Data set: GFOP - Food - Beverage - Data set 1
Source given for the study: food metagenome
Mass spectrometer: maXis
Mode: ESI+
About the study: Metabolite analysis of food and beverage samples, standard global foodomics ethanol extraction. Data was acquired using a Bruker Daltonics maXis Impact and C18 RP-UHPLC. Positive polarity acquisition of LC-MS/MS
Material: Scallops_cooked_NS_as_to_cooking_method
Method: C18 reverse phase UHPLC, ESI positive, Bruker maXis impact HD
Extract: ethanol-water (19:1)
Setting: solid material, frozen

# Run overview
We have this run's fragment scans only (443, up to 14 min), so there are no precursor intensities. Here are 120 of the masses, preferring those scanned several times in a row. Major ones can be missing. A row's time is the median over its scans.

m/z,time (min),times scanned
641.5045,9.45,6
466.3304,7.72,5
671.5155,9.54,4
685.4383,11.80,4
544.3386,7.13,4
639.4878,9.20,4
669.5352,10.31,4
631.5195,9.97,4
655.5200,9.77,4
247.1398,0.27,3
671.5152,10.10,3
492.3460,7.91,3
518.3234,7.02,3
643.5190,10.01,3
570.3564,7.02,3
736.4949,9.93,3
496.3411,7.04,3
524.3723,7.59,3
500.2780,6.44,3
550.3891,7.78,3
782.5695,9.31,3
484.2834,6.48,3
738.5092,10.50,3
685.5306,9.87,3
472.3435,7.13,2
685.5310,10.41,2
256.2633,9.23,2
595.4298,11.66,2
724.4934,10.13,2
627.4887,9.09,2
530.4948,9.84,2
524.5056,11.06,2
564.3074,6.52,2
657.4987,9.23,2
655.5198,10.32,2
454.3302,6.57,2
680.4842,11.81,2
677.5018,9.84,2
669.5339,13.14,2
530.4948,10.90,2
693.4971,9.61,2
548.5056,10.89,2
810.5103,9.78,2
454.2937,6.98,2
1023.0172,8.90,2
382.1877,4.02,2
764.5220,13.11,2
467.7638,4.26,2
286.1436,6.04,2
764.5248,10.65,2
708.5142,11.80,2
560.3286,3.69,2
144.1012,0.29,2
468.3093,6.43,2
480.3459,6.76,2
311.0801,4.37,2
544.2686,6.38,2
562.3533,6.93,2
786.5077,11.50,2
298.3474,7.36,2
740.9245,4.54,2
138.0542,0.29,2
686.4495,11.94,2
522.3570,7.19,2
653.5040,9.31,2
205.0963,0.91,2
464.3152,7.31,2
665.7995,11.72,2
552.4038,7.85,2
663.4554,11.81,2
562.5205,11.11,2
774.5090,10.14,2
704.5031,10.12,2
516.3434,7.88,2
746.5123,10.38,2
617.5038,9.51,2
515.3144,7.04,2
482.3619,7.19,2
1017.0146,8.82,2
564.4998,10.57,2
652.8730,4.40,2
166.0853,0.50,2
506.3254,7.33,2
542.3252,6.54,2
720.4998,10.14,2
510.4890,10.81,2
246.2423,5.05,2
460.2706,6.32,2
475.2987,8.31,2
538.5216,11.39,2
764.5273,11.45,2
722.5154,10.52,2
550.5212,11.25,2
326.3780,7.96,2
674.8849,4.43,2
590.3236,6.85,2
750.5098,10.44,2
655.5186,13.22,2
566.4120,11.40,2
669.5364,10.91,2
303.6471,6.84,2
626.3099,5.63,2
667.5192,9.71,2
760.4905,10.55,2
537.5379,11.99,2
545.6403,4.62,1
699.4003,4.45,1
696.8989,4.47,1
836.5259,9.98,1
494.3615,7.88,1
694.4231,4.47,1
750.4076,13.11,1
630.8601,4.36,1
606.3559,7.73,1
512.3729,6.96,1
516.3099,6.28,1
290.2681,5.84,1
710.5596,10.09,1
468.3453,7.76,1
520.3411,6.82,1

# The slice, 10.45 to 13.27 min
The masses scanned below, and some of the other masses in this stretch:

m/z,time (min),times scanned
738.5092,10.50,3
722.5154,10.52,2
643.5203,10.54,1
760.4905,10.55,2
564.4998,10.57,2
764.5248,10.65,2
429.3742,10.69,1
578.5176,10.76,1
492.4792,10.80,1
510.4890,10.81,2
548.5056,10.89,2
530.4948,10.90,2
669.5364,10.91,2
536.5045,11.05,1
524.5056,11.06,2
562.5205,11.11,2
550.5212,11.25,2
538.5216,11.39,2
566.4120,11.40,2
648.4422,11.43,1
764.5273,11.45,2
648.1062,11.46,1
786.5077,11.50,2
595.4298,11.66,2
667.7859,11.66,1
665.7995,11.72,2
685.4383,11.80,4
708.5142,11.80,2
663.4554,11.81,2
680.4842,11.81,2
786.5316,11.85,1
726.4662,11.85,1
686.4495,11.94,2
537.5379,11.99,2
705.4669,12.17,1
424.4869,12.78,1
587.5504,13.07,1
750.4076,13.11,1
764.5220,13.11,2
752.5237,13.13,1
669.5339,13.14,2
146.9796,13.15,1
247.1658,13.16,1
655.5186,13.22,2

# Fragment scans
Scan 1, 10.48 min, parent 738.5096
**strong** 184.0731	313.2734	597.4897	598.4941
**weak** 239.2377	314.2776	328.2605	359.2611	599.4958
Composition C41H73NO8P+; not identified further.

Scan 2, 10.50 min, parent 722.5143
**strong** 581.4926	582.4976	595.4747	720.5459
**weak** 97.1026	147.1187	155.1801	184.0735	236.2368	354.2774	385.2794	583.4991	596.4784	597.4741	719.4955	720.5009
Best ion formula, uncertain: C41H73NO7P+.
Peaks: 184.0735 C5H15NO4P+ | 236.2368 C16H30N+ | 354.2774 C24H36NO+ | 581.4926 C39H65O3+ (C2H8NO4P lost) | 582.4976 C35H69NO3P+ (C6H4O4 lost) | 596.4784 C35H67NO4P+ (C6H6O3 lost)

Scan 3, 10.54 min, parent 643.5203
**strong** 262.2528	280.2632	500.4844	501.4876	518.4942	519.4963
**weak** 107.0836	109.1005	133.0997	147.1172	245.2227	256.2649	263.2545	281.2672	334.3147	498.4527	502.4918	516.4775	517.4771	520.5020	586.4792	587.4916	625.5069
[M+H]+ of C36H71N2O5P; a weak lead is CCCCCCCCCC=CCCC=CC(O)C(COP(=O)(O)CCN)NC(=O)CCCCCCCCCCCCCCC or something close to it. Likely class: Sphingolipids.
Structure candidates for C36H71N2O5P [M+H]+, most likely first: CCCCCCCCCC=CCCC=CC(O)C(COP(=O)(O)CCN)NC(=O)CCCCCCCCCCCCCCC, p=26% | none of these, p=74%
Peaks: 109.1005 C8H13+ | 262.2528 C18H32N+ | 280.2632 C18H34NO+ | 516.4775 C34H62NO2+ | 587.4916 C33H68N2O4P+ (C3H4O lost) | 625.5069 C36H70N2O4P+ (H2O lost)

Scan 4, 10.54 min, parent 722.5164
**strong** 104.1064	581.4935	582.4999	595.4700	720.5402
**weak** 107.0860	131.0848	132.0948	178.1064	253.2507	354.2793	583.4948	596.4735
A weak lead: PE O-36:6, C41H72NO7P, [M+H]+.
Peaks: 104.1064 C5H14NO+ | 107.0860 C8H11+ | 131.0848 C10H11+ | 178.1064 C7H16NO4+ | 253.2507 C17H33O+ | 354.2793 C24H36NO+ | 581.4935 C39H65O3+ (C2H8NO4P lost) | 582.4999 C35H69NO3P+ (C6H4O4 lost)

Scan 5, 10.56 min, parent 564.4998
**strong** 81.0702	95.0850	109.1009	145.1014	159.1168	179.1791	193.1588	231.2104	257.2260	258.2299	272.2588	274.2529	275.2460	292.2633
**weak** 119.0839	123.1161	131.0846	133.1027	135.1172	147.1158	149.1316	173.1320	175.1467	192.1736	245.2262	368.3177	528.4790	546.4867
Ion C35H66NO4+, likely [M+H]+ of C35H65NO4; structure open.
Peaks: 81.0702 C6H9+ | 95.0850 C7H11+ | 109.1009 C8H13+ | 123.1161 C9H15+ | 131.0846 C10H11+ | 135.1172 C10H15+ | 145.1014 C11H13+ | 147.1158 C11H15+ | 149.1316 C11H17+ | 159.1168 C12H15+ | 173.1320 C13H17+ | 175.1467 C13H19+ | 179.1791 C13H23+ | 192.1736 C13H22N+ | 193.1588 C13H21O+ | 231.2104 C17H27+ | 245.2262 C18H29+ | 257.2260 C19H29+ | 274.2529 C19H32N+ | 292.2633 C19H34NO+ | 546.4867 C35H64NO3+ (H2O lost)

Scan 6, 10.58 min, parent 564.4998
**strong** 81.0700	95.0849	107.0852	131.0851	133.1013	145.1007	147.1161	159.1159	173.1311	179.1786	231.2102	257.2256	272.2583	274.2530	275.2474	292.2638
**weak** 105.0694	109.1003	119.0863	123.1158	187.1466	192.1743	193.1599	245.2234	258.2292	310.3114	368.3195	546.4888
Ion C35H66NO4+, likely [M+H]+ of C35H65NO4; structure open.
Peaks: 81.0700 C6H9+ | 95.0849 C7H11+ | 105.0694 C8H9+ | 107.0852 C8H11+ | 109.1003 C8H13+ | 123.1158 C9H15+ | 131.0851 C10H11+ | 133.1013 C10H13+ | 145.1007 C11H13+ | 147.1161 C11H15+ | 159.1159 C12H15+ | 173.1311 C13H17+ | 179.1786 C13H23+ | 187.1466 C14H19+ | 192.1743 C13H22N+ | 231.2102 C17H27+ | 257.2256 C19H29+ | 272.2583 C16H34NO2+ | 274.2530 C19H32N+ | 292.2638 C19H34NO+

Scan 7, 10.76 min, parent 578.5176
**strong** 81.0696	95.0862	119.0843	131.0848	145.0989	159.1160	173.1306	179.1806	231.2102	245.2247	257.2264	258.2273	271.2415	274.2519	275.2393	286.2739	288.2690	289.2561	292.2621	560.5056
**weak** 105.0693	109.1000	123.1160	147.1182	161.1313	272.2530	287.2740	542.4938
Losses from the precursor: H2O to 560.5056, 2 H2O to 542.4938. Ranked ion formulas (unconfirmed): C36H68NO4+ 0.75. If right, neutral C36H67NO4, [M+H]+. Assuming C36H68NO4+: assigned product ions: 542.4938 C36H64NO2+, 292.2621 C19H34NO+, 286.2739 C17H36NO2+, 274.2519 C19H32N+, 271.2415 C20H31+, 257.2264 C19H29+, 245.2247 C18H29+, 231.2102 C17H27+, 161.1313 C12H17+, 159.1160 C12H15+, 131.0848 C10H11+, 123.1160 C9H15+, 119.0843 C9H11+, 109.1000 C8H13+, 105.0693 C8H9+, 81.0696 C6H9+. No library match.

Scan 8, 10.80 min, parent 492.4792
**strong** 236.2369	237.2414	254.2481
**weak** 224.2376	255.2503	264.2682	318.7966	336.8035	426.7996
A weak lead: Cer 32:1;O2, C32H63NO3, [M+H-H2O]+.
Peaks: 236.2369 C16H30N+ | 254.2481 C16H32NO+

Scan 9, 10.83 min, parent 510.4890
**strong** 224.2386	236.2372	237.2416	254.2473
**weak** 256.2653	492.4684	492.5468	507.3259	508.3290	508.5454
Comes out with scan 8, and the two masses fit one molecule, C32H63NO3, as [M+H-H2O]+ there and [M+H]+ here. A weak lead: Cer 32:1;O2, C32H63NO3, [M+H]+. This scan alone may not settle the call.
Peaks: 236.2372 C16H30N+ | 254.2473 C16H32NO+

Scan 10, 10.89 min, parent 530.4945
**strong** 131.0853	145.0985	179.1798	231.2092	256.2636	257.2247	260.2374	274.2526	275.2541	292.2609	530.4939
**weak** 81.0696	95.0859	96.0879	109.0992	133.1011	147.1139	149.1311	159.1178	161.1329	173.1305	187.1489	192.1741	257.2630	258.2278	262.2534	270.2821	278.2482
A weak lead: Cer 35:3;O2, C35H65NO3, [M+H-H2O]+.
Peaks: 81.0696 C6H9+ | 95.0859 C7H11+ | 131.0853 C10H11+ | 133.1011 C10H13+ | 149.1311 C11H17+ | 179.1798 C13H23+ | 192.1741 C13H22N+ | 231.2092 C17H27+ | 256.2636 C16H34NO+ | 257.2247 C19H29+ | 260.2374 C18H30N+ | 274.2526 C19H32N+ | 278.2482 C18H32NO+ | 530.4939 C35H64NO2+ precursor

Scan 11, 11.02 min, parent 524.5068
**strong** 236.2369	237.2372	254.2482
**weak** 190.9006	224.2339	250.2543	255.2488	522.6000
A weak lead: Cer 33:1;O2, C33H65NO3, [M+H]+.
Peaks: 236.2369 C16H30N+ | 254.2482 C16H32NO+

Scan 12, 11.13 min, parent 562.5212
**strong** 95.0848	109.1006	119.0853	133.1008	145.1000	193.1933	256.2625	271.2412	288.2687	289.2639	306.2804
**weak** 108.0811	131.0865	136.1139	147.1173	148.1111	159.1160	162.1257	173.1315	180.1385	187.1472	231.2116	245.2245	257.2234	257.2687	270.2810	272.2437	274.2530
Ion C36H68NO3+, likely [M+H]+ of C36H67NO3; structure open.
Peaks: 95.0848 C7H11+ | 108.0811 C7H10N+ | 109.1006 C8H13+ | 119.0853 C9H11+ | 133.1008 C10H13+ | 145.1000 C11H13+ | 147.1173 C11H15+ | 148.1111 C10H14N+ | 159.1160 C12H15+ | 173.1315 C13H17+ | 180.1385 C11H18NO+ | 187.1472 C14H19+ | 245.2245 C18H29+ | 256.2625 C16H34NO+ | 271.2412 C20H31+ | 274.2530 C19H32N+ | 288.2687 C20H34N+

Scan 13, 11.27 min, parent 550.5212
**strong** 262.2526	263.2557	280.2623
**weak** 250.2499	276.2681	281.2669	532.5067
A weak lead: Cer 35:2;O2, C35H67NO3, [M+H]+.
Peaks: 262.2526 C18H32N+ | 276.2681 C19H34N+ | 280.2623 C18H34NO+

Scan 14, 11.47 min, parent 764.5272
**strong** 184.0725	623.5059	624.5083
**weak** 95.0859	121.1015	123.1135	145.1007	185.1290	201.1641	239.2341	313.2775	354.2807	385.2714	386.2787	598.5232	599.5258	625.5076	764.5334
Composition C43H75NO8P+; not identified further.

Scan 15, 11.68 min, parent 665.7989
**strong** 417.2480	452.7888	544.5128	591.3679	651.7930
Likely inorganic or metal-containing ion.

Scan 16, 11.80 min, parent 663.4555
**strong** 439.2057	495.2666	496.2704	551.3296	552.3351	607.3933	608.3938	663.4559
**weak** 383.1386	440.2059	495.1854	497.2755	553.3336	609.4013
Composition C42H64O4P+; not identified further.

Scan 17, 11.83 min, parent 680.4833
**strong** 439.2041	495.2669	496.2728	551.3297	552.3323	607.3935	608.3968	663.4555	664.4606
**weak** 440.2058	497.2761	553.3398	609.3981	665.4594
Best ion formula, uncertain: C42H67NO4P+. This scan alone may not settle the call.

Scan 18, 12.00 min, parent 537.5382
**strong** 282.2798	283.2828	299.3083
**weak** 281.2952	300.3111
Best ion formula, uncertain: C34H69N2O2+. This scan alone may not settle the call.

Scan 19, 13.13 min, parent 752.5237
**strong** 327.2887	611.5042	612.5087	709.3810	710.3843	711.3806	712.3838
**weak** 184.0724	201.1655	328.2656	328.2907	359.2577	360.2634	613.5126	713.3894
Composition C42H75NO8P+; not identified further. Much of the strong signal is not assigned to this ion.

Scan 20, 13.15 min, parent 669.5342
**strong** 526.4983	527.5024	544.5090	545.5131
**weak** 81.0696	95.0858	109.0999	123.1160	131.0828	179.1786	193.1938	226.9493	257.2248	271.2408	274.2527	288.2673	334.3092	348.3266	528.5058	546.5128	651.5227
Fragments with one fitting formula: 95.0858 C7H11+. Ranked ion formulas (unconfirmed): C38H74N2O5P+ 0.49. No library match.

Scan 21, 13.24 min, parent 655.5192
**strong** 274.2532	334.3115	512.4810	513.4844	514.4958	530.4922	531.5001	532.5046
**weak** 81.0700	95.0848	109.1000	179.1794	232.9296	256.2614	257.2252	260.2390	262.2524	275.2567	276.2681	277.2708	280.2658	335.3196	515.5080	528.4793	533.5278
Losses from the precursor: C2H8NO4P to 514.4958. Fragments with one fitting formula: 95.0848 C7H11+, 81.0700 C6H9+. Formula: undetermined. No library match.

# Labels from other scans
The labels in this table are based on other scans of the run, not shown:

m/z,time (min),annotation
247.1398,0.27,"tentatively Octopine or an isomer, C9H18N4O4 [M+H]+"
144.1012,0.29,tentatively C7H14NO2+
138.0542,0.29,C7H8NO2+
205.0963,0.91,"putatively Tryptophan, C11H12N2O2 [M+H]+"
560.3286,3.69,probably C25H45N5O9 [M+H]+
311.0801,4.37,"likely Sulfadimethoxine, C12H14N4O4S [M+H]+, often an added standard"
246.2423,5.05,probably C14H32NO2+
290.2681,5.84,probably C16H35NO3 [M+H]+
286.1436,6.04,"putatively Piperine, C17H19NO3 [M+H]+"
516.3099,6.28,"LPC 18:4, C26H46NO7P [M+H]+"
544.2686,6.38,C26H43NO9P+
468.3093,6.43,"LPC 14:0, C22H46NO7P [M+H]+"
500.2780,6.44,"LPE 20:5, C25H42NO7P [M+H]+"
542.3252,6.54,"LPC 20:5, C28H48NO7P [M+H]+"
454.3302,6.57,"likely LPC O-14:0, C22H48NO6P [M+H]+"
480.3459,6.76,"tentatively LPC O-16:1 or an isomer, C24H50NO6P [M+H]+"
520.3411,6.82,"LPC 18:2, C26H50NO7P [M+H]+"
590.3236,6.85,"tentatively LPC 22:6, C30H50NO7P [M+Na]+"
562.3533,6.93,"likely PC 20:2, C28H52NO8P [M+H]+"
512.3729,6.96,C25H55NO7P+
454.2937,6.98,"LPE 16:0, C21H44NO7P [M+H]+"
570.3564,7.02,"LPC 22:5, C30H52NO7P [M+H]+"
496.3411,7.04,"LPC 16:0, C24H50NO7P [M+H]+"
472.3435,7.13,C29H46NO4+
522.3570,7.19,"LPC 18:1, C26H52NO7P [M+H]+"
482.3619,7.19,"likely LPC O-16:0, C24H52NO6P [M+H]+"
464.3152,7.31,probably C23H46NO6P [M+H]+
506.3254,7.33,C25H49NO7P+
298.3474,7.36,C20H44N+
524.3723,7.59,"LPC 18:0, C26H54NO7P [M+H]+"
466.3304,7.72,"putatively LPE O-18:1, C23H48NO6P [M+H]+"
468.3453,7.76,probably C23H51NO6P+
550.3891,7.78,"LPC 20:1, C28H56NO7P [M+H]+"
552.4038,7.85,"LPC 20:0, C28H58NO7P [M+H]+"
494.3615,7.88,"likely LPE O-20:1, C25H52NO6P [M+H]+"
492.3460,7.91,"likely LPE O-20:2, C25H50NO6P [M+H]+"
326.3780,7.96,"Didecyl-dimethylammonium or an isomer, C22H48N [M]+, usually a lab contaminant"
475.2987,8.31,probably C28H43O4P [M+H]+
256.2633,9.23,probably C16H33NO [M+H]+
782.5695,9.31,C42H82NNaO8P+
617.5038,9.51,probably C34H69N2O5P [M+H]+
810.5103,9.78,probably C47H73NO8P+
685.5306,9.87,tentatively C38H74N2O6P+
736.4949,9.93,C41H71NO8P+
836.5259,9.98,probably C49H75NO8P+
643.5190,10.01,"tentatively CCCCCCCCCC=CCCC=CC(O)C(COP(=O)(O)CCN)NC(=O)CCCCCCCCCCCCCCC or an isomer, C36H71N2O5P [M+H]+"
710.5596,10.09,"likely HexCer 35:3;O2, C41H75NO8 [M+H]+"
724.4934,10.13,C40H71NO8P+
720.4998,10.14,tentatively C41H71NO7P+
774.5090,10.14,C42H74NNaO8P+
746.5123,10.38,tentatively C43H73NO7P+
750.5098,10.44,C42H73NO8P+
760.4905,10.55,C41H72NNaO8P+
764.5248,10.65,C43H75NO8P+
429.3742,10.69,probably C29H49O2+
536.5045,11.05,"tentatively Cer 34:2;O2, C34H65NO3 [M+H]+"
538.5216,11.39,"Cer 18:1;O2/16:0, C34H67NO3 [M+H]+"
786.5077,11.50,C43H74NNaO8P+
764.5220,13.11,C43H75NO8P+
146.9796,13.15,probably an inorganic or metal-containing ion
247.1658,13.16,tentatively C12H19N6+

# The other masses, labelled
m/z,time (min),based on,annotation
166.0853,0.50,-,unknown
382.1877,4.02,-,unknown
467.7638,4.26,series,"probably an ethoxylated polymer, in a series with steps of C2H4O"
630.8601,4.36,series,"probably an ethoxylated polymer, in a series with steps of C2H4O"
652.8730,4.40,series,"probably an ethoxylated polymer, in a series with steps of C2H4O"
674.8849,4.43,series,"probably an ethoxylated polymer, in a series with steps of C2H4O"
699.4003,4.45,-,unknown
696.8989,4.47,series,"probably an ethoxylated polymer, in a series with steps of C2H4O"
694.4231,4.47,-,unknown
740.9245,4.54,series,"probably an ethoxylated polymer, in a series with steps of C2H4O"
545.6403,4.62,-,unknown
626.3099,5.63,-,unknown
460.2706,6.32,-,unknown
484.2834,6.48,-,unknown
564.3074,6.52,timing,probably [M+Na]+ of the molecule that gives 542.3252 (LPC 20:5)
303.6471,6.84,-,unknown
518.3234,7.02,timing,probably [M+Na]+ of the molecule that gives 496.3411 (LPC 16:0)
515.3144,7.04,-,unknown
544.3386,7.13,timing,probably [M+Na]+ of the molecule that gives 522.3570 (LPC 18:1)
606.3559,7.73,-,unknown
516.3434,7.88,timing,probably [M+Na]+ of the molecule that gives 494.3615 (likely LPE O-20:1)
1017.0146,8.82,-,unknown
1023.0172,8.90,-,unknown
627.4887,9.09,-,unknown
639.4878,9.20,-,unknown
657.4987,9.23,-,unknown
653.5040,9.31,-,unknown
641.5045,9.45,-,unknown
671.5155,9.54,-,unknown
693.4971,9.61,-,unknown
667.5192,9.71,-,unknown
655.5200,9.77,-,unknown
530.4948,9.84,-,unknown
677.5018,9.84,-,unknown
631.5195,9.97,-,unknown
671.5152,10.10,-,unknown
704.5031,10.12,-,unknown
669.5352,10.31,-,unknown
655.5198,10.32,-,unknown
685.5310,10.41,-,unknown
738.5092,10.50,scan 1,probably C41H73NO8P+
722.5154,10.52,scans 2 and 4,"tentatively PE O-36:6, C41H72NO7P [M+H]+"
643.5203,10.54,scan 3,"tentatively CCCCCCCCCC=CCCC=CC(O)C(COP(=O)(O)CCN)NC(=O)CCCCCCCCCCCCCCC or an isomer, C36H71N2O5P [M+H]+"
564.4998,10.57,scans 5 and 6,probably C35H65NO4 [M+H]+
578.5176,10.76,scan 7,unknown
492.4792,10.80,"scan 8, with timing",probably [M+H-H2O]+ of the molecule that gives 510.4890 (tentatively Cer 32:1;O2)
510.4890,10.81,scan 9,"tentatively Cer 32:1;O2, C32H63NO3 [M+H]+"
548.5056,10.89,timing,probably [M+H]+ of the molecule that gives 530.4948 (tentatively Cer 35:3;O2)
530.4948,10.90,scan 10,"tentatively Cer 35:3;O2, C35H65NO3 [M+H-H2O]+"
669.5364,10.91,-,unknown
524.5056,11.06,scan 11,"tentatively Cer 33:1;O2, C33H65NO3 [M+H]+"
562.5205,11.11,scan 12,probably C36H67NO3 [M+H]+
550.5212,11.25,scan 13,"tentatively Cer 35:2;O2, C35H67NO3 [M+H]+"
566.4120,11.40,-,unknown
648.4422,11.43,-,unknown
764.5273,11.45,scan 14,probably C43H75NO8P+
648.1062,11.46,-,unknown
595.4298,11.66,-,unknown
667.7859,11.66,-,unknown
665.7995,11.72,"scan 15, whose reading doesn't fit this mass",unknown
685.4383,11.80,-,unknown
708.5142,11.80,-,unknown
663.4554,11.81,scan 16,probably C42H64O4P+
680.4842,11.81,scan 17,tentatively C42H67NO4P+
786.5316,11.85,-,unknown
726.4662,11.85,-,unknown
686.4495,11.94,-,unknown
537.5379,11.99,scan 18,tentatively C34H69N2O2+
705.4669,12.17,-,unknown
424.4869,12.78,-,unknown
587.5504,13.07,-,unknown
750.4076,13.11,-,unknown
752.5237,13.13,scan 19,probably C42H75NO8P+ (the spectrum may be mixed)
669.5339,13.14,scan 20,unknown
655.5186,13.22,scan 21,unknown

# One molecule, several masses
- At 6.54 min, 2 masses probably come from one molecule, LPC 20:5 (C28H48NO7P): 542.3252 [M+H]+ and 564.3074 [M+Na]+.
- At 7.04 min, 2 masses probably come from one molecule, LPC 16:0 (C24H50NO7P): 496.3411 [M+H]+ and 518.3234 [M+Na]+.
- At 7.19 min, 2 masses probably come from one molecule, LPC 18:1 (C26H52NO7P): 522.3570 [M+H]+ and 544.3386 [M+Na]+.
- At 7.88 min, 2 masses probably come from one molecule, likely LPE O-20:1 (C25H52NO6P): 494.3615 [M+H]+ and 516.3434 [M+Na]+.
- At 10.81 min, 2 masses probably come from one molecule, tentatively Cer 32:1;O2 (C32H63NO3): 510.4890 [M+H]+ and 492.4792 [M+H-H2O]+.
- At 10.90 min, 2 masses probably come from one molecule, tentatively Cer 35:3;O2 (C35H65NO3): 530.4948 [M+H-H2O]+ and 548.5056 [M+H]+.